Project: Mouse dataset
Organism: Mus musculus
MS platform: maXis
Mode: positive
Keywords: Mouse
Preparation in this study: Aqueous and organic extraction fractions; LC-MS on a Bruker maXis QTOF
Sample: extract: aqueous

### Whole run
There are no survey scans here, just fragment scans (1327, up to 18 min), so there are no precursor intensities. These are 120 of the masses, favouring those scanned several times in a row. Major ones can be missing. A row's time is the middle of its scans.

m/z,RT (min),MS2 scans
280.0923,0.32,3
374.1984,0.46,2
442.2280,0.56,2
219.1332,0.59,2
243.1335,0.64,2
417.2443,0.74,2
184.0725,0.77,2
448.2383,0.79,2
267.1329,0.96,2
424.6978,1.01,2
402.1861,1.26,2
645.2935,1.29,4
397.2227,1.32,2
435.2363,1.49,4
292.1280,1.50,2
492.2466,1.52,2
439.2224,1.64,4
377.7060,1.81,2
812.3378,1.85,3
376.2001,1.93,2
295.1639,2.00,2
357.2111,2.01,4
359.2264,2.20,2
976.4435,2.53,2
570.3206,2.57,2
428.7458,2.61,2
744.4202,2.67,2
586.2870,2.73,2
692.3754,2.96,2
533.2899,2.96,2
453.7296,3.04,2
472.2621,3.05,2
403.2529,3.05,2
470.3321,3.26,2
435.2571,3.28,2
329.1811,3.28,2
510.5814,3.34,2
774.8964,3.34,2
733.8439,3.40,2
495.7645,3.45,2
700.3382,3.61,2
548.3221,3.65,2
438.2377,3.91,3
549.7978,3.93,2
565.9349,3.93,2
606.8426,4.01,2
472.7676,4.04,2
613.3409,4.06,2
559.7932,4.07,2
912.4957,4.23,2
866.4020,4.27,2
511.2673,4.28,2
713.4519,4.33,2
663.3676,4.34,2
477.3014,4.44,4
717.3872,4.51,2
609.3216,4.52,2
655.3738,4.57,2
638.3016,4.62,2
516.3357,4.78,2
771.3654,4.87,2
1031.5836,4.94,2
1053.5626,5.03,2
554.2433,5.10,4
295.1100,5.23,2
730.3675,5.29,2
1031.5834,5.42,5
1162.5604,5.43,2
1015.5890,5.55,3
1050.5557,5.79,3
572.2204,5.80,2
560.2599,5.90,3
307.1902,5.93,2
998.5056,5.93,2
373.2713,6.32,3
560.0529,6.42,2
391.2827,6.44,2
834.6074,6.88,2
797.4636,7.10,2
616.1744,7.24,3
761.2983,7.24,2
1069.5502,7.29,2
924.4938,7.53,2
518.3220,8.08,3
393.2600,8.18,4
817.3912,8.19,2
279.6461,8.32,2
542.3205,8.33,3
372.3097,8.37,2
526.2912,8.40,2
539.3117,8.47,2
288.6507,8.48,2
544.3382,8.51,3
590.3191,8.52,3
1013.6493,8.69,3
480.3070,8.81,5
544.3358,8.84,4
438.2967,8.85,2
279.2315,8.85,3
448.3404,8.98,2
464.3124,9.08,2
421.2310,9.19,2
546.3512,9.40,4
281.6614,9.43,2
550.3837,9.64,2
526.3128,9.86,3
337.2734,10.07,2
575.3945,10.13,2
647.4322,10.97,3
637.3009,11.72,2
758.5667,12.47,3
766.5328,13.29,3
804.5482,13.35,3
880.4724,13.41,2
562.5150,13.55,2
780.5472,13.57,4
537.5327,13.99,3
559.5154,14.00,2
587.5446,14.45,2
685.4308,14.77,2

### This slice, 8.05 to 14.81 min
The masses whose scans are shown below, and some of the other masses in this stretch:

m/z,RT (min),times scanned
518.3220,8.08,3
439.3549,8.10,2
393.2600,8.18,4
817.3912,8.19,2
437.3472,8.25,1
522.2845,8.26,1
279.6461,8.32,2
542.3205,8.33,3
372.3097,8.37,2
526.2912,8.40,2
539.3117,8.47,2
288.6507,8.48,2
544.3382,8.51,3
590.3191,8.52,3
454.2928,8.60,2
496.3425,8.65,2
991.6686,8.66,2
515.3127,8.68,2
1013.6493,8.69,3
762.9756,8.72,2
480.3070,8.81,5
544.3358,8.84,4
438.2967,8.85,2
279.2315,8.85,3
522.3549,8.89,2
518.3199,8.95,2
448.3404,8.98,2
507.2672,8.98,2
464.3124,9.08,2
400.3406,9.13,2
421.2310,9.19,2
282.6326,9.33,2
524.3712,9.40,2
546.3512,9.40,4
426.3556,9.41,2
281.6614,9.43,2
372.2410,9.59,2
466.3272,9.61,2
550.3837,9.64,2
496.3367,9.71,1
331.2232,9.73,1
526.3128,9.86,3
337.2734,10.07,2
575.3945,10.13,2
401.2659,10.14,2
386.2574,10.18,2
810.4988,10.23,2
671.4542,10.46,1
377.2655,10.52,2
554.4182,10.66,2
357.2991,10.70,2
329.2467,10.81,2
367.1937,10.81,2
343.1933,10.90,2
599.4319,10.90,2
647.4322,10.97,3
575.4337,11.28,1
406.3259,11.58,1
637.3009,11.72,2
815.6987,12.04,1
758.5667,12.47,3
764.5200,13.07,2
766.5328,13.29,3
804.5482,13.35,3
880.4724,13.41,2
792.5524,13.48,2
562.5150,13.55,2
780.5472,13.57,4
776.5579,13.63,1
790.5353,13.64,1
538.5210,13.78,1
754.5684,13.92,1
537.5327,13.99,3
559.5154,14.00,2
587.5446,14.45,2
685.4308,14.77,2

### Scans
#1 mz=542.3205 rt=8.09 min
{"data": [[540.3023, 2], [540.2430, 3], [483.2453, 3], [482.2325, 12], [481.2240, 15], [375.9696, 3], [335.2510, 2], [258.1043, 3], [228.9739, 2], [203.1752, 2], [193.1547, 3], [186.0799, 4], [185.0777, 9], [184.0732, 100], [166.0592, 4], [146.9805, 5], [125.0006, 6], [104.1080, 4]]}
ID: A weak lead: LPC 20:5, C28H48NO7P, [M+H]+. Estimated probability 0.66.
Annotated peaks: m/z 184.0732 C5H15NO4P+ | m/z 125.0006 C2H6O4P+ | m/z 104.1080 C5H14NO+

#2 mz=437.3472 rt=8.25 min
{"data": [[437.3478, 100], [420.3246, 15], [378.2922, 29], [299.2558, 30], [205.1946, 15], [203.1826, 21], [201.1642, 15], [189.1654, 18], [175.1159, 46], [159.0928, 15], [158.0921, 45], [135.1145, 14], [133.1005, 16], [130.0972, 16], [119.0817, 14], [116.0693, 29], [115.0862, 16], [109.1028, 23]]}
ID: Likely formula C24H44N4O3 ([M+H]+, ion C24H45N4O3+). Estimated probability 0.79.
Annotated peaks: m/z 437.3478 C24H45N4O3+ precursor | m/z 420.3246 C24H42N3O3+ loss of NH3 | m/z 299.2558 C18H35O3+ | m/z 205.1946 C15H25+ | m/z 201.1642 C15H21+ | m/z 158.0921 C6H12N3O2+ | m/z 133.1005 C10H13+ | m/z 130.0972 C5H12N3O+ | m/z 119.0817 C4H11N2O2+ | m/z 116.0693 C5H10NO2+ | m/z 115.0862 C5H11N2O+

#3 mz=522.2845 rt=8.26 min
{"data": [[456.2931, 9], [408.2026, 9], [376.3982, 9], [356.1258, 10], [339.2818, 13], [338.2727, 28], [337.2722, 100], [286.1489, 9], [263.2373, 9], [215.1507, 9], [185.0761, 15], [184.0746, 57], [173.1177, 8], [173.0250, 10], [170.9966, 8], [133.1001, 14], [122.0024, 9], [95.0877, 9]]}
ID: Best ion formula, uncertain: C24H45NO9P+. This scan alone may not settle the call. Estimated probability 0.76.
Annotated peaks: m/z 337.2722 C21H37O3+ | m/z 263.2373 C18H31O+ | m/z 173.1177 C9H17O3+ | m/z 133.1001 C10H13+

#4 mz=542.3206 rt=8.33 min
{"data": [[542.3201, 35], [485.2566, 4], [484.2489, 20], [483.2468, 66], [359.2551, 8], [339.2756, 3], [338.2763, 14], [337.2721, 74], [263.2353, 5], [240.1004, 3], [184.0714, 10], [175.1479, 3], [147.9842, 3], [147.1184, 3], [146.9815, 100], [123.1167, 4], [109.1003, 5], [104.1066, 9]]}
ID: Likely formula C26H50NO7P ([M+Na]+, ion C26H50NNaO7P+). Estimated probability 0.98.
Annotated peaks: m/z 542.3201 C26H50NNaO7P+ precursor | m/z 483.2468 C23H41NaO7P+ loss of C3H9N | m/z 146.9815 C2H5NaO4P+ | m/z 123.1167 C9H15+ | m/z 109.1003 C8H13+ | m/z 104.1066 C5H14NO+

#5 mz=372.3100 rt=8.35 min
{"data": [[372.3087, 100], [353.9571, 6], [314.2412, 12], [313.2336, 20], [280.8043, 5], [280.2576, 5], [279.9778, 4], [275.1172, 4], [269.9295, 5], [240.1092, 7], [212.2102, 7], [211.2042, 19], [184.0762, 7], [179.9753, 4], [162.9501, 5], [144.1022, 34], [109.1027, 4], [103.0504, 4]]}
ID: Best ion formula, uncertain: C21H42NO4+.

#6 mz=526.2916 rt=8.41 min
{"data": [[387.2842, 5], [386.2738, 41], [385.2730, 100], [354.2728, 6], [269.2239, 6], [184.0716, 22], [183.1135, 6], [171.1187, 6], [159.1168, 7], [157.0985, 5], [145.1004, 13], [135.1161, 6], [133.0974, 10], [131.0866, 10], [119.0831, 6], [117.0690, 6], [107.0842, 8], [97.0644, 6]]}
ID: Best ion formula, uncertain: C27H45NO7P+. Estimated probability 0.83.
Annotated peaks: m/z 385.2730 C25H37O3+ | m/z 269.2239 C20H29+ | m/z 184.0716 C5H15NO4P+ | m/z 183.1135 C7H20O3P+ | m/z 159.1168 C12H15+ | m/z 145.1004 C11H13+ | m/z 135.1161 C10H15+ | m/z 131.0866 C10H11+ | m/z 117.0690 C9H9+ | m/z 107.0842 C8H11+ | m/z 97.0644 C6H9O+

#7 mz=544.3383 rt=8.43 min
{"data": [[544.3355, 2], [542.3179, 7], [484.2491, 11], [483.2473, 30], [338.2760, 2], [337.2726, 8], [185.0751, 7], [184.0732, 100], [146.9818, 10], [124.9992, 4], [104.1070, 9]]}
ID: Likely the lipid LPC 20:4 (C28H50NO7P, [M+H]+). Estimated probability 0.73.
Annotated peaks: m/z 544.3355 C28H51NO7P+ precursor | m/z 337.2726 C21H37O3+ | m/z 184.0732 C5H15NO4P+ | m/z 104.1070 C5H14NO+

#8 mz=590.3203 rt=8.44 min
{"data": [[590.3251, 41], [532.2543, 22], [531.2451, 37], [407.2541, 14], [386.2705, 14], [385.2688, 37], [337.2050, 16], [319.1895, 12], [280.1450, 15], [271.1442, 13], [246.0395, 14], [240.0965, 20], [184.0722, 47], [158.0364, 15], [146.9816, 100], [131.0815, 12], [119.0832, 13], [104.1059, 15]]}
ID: A weak lead: LPC 22:6, C30H50NO7P, [M+Na]+. This scan alone may not settle the call. Estimated probability 0.58.
Annotated peaks: m/z 590.3251 C30H50NNaO7P+ precursor | m/z 531.2451 C27H41NaO7P+ loss of C3H9N | m/z 146.9816 C2H5NaO4P+ | m/z 104.1059 C5H14NO+

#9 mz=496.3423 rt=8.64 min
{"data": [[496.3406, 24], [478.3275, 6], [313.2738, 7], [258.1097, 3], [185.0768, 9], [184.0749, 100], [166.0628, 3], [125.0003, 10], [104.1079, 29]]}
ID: [M+H]+ of LPC 16:0, C24H50NO7P; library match, given at the level the spectrum supports.
Annotated peaks: m/z 496.3406 C24H51NO7P+ precursor | m/z 478.3275 C24H49NO6P+ loss of H2O | m/z 313.2738 C19H37O3+ | m/z 184.0749 C12H10NO+ | m/z 166.0628 C5H13NO3P+ | m/z 125.0003 C2H6O4P+ | m/z 104.1079 C5H14NO+

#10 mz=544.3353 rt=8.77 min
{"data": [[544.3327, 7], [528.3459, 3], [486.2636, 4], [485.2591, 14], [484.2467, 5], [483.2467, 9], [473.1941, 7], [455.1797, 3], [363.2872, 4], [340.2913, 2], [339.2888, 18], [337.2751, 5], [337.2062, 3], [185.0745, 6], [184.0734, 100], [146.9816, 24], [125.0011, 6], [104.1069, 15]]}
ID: The ion is C26H52NNaO7P+. Estimated probability 0.95.
Annotated peaks: m/z 544.3327 C26H52NNaO7P+ precursor | m/z 485.2591 C23H43NaO7P+ loss of C3H9N | m/z 337.2751 C21H37O3+ | m/z 146.9816 C2H5NaO4P+ | m/z 104.1069 C5H14NO+

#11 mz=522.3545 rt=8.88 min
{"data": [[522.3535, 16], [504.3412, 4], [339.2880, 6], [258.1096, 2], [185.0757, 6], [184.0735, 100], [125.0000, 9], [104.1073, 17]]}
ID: [M+H]+ of LPC 18:1, C26H52NO7P (rule-based lipid annotation).
Annotated peaks: m/z 522.3535 C26H53NO7P+ precursor | m/z 339.2880 C21H39O3+ | m/z 184.0735 C5H15NO4P+ | m/z 125.0000 C2H6O4P+ | m/z 104.1073 C5H14NO+

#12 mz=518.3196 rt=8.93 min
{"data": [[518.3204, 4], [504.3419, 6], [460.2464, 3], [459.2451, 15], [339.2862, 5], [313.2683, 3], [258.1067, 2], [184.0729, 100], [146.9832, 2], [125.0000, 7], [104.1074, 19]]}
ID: The ion is C24H50NNaO7P+. Estimated probability 1.00.
Annotated peaks: m/z 518.3204 C24H50NNaO7P+ precursor | m/z 459.2451 C21H41NaO7P+ loss of C3H9N | m/z 104.1074 C5H14NO+

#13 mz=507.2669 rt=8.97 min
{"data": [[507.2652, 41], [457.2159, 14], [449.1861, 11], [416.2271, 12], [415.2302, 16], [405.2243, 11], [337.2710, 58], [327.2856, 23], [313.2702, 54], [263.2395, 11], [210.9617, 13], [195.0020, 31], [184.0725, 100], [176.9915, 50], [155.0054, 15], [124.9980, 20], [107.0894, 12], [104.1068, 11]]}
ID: Low-mass fragments fit 104.1068 C5H14NO+. Candidate ion formulas, none certain: C24H40N2NaO8+, score 0.12. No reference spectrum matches.

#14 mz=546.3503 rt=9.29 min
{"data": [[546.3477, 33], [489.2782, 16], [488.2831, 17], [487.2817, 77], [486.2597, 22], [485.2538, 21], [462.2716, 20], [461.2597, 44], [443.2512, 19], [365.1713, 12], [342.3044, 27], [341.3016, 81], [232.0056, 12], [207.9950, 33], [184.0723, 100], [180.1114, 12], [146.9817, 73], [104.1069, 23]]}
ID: The ion is C26H54NNaO7P+. Estimated probability 1.00.
Annotated peaks: m/z 546.3477 C26H54NNaO7P+ precursor | m/z 487.2817 C23H45NaO7P+ loss of C3H9N | m/z 461.2597 C21H43NaO7P+ loss of C5H11N | m/z 443.2512 C21H41NaO6P+ | m/z 341.3016 C21H41O3+ | m/z 146.9817 C2H5NaO4P+ | m/z 104.1069 C5H14NO+

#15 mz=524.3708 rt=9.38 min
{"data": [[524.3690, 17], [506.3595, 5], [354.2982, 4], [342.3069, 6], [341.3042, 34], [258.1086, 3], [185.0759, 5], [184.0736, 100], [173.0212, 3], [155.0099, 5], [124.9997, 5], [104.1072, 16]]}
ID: [M+H]+ of LPC 18:0, C26H54NO7P (rule-based lipid annotation). The spectrum gives chain length, not branching or attachment site.
Annotated peaks: m/z 524.3690 C26H55NO7P+ precursor | m/z 506.3595 C26H53NO6P+ loss of H2O | m/z 341.3042 C21H41O3+ | m/z 155.0099 C3H8O5P+ | m/z 124.9997 C2H6O4P+ | m/z 104.1072 C5H14NO+

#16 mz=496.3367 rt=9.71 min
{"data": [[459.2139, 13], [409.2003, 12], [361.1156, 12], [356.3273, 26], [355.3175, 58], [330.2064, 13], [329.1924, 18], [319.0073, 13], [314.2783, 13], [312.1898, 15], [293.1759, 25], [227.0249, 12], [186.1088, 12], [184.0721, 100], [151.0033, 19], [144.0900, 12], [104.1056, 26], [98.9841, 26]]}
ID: Best ion formula, uncertain: C24H51NO7P+. This scan alone may not settle the call. Estimated probability 0.76.
Annotated peaks: m/z 355.3175 C22H43O3+ | m/z 330.2064 C13H33NO6P+ | m/z 184.0721 C5H15NO4P+ | m/z 104.1056 C5H14NO+ | m/z 98.9841 H4O4P+

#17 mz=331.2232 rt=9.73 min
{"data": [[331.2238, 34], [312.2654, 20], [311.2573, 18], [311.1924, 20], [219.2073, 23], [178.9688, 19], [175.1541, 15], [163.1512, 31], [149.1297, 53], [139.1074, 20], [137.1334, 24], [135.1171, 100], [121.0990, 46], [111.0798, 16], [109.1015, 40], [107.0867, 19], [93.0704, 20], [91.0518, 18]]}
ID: Low-mass fragments fit 137.1334 C10H17+, 135.1171 C10H15+, 109.1015 C8H13+, 107.0867 C8H11+, 93.0704 C7H9+. Candidate ion formulas, none certain: C19H32NaO3+, score 0.21. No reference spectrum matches.

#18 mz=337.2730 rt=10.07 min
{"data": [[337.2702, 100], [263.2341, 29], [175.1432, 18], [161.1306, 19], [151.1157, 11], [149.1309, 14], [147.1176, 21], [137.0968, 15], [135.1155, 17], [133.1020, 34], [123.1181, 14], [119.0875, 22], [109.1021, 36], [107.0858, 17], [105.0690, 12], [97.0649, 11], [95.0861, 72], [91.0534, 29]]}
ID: The ion is C21H37O3+. Estimated probability 1.00.
Annotated peaks: m/z 337.2702 C21H37O3+ precursor | m/z 263.2341 C18H31O+ loss of C3H6O2 | m/z 149.1309 C11H17+ | m/z 147.1176 C11H15+ | m/z 137.0968 C9H13O+ | m/z 135.1155 C10H15+ | m/z 133.1020 C10H13+ | m/z 123.1181 C9H15+ | m/z 109.1021 C8H13+ | m/z 107.0858 C8H11+ | m/z 105.0690 C8H9+ | m/z 97.0649 C6H9O+ | m/z 95.0861 C7H11+ | m/z 91.0534 C7H7+

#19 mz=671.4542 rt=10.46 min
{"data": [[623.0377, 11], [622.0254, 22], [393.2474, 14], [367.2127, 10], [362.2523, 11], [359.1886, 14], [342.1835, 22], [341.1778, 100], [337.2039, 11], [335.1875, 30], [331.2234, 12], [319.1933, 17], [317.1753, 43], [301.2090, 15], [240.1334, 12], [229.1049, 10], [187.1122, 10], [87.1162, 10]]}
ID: Low-mass fragments fit 87.1162 C6H15+. No formula scored well. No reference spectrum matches.

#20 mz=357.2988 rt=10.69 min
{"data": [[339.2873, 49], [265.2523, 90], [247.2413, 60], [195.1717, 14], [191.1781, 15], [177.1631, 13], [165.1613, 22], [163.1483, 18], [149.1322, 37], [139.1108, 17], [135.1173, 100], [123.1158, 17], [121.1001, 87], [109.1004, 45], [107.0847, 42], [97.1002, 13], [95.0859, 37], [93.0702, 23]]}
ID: Level 3: C21H40O4 | [M+H]+ | MG 18:1 or isomer.
Annotated peaks: m/z 339.2873 C21H39O3+ loss of H2O | m/z 265.2523 C18H33O+ loss of C3H8O3 | m/z 247.2413 C18H31+ | m/z 191.1781 C14H23+ | m/z 177.1631 C13H21+ | m/z 163.1483 C12H19+ | m/z 149.1322 C11H17+ | m/z 139.1108 C9H15O+ | m/z 135.1173 C10H15+ | m/z 123.1158 C9H15+ | m/z 121.1001 C9H13+ | m/z 109.1004 C8H13+ | m/z 107.0847 C8H11+ | m/z 97.1002 C7H13+ | m/z 95.0859 C7H11+ | m/z 93.0702 C7H9+

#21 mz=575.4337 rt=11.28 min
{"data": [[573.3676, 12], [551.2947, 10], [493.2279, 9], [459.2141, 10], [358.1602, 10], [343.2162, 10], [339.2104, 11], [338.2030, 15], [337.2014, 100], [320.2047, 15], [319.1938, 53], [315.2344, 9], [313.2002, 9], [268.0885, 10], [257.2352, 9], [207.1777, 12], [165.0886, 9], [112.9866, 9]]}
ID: Best ion formula, uncertain: C35H59O6+. This scan alone may not settle the call. Some main peaks are unassigned, so the spectrum may be mixed.

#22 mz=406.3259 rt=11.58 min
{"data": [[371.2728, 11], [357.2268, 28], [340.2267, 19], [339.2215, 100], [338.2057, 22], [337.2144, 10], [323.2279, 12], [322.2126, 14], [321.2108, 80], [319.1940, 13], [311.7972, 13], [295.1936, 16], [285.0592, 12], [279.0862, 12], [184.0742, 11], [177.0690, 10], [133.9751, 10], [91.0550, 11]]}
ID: Low-mass fragments fit 91.0550 C7H7+. No formula scored well. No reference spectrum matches.

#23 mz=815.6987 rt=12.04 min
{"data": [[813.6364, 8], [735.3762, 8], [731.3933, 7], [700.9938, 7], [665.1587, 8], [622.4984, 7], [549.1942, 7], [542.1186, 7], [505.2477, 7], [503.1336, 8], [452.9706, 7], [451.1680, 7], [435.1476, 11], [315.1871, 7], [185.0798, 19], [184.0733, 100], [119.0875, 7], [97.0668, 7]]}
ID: sphingomyelin; SM 42:1;O2; C47H95N2O6P; [M+H]+.
Annotated peaks: m/z 184.0733 C5H15NO4P+

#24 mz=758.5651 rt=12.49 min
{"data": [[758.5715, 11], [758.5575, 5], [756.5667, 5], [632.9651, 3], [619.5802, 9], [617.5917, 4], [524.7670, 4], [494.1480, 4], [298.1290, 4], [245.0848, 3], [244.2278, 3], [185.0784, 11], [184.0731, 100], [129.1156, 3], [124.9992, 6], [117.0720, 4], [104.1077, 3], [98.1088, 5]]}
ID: PC 34:2, C42H80NO8P, [M+H]+; phosphatidylcholine by its class-specific fragments.
Annotated peaks: m/z 758.5715 C42H81NO8P+ precursor | m/z 184.0731 C5H15NO4P+ | m/z 124.9992 C2H6O4P+

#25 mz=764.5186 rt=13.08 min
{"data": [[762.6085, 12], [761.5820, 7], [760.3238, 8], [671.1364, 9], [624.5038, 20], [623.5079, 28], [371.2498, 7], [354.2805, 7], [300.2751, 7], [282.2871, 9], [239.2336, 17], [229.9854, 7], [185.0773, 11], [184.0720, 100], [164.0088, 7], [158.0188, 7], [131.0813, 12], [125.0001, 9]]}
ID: The ion is C43H75NO8P+. Estimated probability 0.94. Class: Glycerophospholipids.
Annotated peaks: m/z 354.2805 C24H36NO+ | m/z 229.9854 C7H5NO6P+ | m/z 184.0720 C5H15NO4P+ | m/z 125.0001 C2H6O4P+

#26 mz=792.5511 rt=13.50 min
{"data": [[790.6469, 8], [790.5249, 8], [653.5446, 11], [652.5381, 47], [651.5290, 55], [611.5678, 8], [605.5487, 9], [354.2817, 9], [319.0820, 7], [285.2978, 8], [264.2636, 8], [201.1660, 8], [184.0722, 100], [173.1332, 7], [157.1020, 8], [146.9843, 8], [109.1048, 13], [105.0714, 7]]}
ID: The ion is C45H79NO8P+. Estimated probability 0.94.
Annotated peaks: m/z 652.5381 C39H75NO4P+ | m/z 605.5487 C39H73O4+ | m/z 354.2817 C24H36NO+ | m/z 184.0722 C5H15NO4P+ | m/z 173.1332 C13H17+ | m/z 157.1020 C12H13+ | m/z 146.9843 C4H4O4P+

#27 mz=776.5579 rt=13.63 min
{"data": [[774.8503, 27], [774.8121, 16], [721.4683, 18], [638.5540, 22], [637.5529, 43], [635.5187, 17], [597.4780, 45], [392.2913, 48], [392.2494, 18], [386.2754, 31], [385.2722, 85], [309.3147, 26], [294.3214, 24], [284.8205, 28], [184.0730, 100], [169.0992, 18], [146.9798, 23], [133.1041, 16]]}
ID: A weak lead: PE O-40:7, C45H78NO7P, [M+H]+. Estimated probability 0.59.
Annotated peaks: m/z 637.5529 C43H73O3+ | m/z 309.3147 C21H41O+ | m/z 184.0730 C5H15NO4P+

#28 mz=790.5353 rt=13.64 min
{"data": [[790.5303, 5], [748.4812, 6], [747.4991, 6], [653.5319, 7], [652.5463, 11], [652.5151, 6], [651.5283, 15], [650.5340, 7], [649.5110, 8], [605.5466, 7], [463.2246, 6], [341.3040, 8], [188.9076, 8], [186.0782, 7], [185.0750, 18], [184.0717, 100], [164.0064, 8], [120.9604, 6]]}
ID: The ion is C43H78NNaO8P+. Another ion of the same compound would help confirm this. Estimated probability 0.94.
Annotated peaks: m/z 790.5303 C43H78NNaO8P+ precursor | m/z 748.4812 C40H72NNaO8P+ loss of C3H6 | m/z 463.2246 C23H37NaO6P+ | m/z 341.3040 C21H41O3+ | m/z 164.0064 C2H8NNaO4P+

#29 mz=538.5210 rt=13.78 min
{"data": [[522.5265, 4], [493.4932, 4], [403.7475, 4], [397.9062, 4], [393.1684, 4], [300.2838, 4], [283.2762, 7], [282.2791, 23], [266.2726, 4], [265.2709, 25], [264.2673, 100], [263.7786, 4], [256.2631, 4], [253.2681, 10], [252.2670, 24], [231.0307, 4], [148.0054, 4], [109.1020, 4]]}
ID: Likely the lipid Cer 34:1;O2 (C34H67NO3, [M+H]+). Estimated probability 0.75.
Annotated peaks: m/z 282.2791 C18H36NO+ | m/z 264.2673 C18H34N+ | m/z 252.2670 C17H34N+ | m/z 109.1020 C8H13+

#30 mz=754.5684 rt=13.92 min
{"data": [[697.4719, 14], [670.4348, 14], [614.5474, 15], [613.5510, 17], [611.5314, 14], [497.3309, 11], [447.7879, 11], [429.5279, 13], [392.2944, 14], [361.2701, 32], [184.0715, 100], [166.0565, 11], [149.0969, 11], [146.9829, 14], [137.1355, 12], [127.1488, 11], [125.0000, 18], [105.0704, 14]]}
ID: Best ion formula, uncertain: C43H81NO7P+. This scan alone may not settle the call. Estimated probability 0.62.
Annotated peaks: m/z 614.5474 C40H72NO3+ | m/z 613.5510 C41H73O3+ | m/z 361.2701 C23H37O3+ | m/z 184.0715 C5H15NO4P+ | m/z 149.0969 C10H13O+ | m/z 146.9829 C4H4O4P+ | m/z 127.1488 C9H19+ | m/z 125.0000 C2H6O4P+ | m/z 105.0704 C8H9+

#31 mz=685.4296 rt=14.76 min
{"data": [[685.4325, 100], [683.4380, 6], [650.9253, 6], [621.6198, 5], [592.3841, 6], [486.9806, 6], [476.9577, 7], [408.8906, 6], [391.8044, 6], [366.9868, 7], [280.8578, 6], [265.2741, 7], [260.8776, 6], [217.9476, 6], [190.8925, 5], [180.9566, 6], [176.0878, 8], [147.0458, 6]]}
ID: Best ion formula, uncertain: C42H63NaO4P+. Another ion of the same compound would help confirm this.

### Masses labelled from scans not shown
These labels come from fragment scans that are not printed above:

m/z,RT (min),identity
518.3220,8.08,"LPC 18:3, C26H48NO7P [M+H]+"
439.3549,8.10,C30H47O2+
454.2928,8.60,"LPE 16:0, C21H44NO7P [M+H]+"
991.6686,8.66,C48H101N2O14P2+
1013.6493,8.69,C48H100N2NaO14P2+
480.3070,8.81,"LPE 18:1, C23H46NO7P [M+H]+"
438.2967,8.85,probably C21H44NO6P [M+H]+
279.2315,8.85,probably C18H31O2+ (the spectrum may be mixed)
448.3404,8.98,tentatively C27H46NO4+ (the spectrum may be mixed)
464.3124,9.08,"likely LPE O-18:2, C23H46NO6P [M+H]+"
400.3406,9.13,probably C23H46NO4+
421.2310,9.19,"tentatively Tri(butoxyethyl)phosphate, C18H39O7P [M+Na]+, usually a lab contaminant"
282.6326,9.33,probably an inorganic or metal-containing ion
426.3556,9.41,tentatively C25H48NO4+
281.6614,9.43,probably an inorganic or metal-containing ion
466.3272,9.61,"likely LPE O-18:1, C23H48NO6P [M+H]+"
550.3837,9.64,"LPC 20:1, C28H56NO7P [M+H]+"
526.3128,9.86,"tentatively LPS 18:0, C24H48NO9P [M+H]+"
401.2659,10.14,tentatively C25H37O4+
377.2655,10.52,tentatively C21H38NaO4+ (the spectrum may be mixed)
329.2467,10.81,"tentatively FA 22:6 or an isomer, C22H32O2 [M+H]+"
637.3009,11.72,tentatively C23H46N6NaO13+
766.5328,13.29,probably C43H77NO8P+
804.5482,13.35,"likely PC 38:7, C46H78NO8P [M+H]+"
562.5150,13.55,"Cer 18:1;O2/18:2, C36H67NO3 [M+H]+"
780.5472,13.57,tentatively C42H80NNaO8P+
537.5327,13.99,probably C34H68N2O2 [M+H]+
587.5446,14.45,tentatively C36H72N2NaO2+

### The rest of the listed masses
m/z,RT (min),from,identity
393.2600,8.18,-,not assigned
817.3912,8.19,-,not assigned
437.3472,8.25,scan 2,probably C24H44N4O3 [M+H]+
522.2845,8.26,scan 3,tentatively C24H45NO9P+
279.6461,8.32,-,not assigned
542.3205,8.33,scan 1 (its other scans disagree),"tentatively LPC 20:5, C28H48NO7P [M+H]+"
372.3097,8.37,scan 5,tentatively C21H42NO4+
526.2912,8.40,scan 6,tentatively C27H45NO7P+
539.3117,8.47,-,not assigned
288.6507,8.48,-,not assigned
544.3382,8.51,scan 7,"likely LPC 20:4, C28H50NO7P [M+H]+"
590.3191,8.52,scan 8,"tentatively LPC 22:6, C30H50NO7P [M+Na]+"
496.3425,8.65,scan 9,"putatively LPC 16:0, C24H50NO7P [M+H]+"
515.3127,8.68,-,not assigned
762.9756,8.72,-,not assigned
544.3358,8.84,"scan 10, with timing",probably [M+Na]+ of the molecule that gives 522.3549 (LPC 18:1)
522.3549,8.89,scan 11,"LPC 18:1, C26H52NO7P [M+H]+"
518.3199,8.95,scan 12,C24H50NNaO7P+
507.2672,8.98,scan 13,not assigned
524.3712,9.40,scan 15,"LPC 18:0, C26H54NO7P [M+H]+"
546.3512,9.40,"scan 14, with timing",probably [M+Na]+ of the molecule that gives 524.3712 (LPC 18:0)
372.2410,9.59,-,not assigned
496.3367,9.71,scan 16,tentatively C24H51NO7P+
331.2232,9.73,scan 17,not assigned
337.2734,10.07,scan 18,C21H37O3+
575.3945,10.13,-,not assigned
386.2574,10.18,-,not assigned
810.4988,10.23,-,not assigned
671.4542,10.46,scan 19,not assigned
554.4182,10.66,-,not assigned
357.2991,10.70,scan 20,"tentatively MG 18:1 or an isomer, C21H40O4 [M+H]+"
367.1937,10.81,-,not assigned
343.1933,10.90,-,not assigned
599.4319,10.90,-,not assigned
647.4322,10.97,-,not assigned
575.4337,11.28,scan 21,tentatively C35H59O6+ (the spectrum may be mixed)
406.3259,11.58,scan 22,not assigned
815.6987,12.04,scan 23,"SM 42:1;O2, C47H95N2O6P [M+H]+"
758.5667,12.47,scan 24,"PC 34:2, C42H80NO8P [M+H]+"
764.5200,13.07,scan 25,C43H75NO8P+
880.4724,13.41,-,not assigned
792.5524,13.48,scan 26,C45H79NO8P+
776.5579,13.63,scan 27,"tentatively PE O-40:7, C45H78NO7P [M+H]+"
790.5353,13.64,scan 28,probably C43H78NNaO8P+
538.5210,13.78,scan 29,"likely Cer 34:1;O2, C34H67NO3 [M+H]+"
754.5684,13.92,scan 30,tentatively C43H81NO7P+
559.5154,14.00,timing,probably [M+Na]+ of the molecule that gives 537.5327 (C34H68N2O2)
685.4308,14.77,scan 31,tentatively C42H63NaO4P+

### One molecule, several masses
- At 8.89 min, 2 masses probably come from one molecule, LPC 18:1 (C26H52NO7P): 522.3549 [M+H]+ and 544.3358 [M+Na]+.
- At 9.40 min, 2 masses probably come from one molecule, LPC 18:0 (C26H54NO7P): 524.3712 [M+H]+ and 546.3512 [M+Na]+.
- At 13.99 min, 2 masses probably come from one molecule, C34H68N2O2: 537.5327 [M+H]+ and 559.5154 [M+Na]+.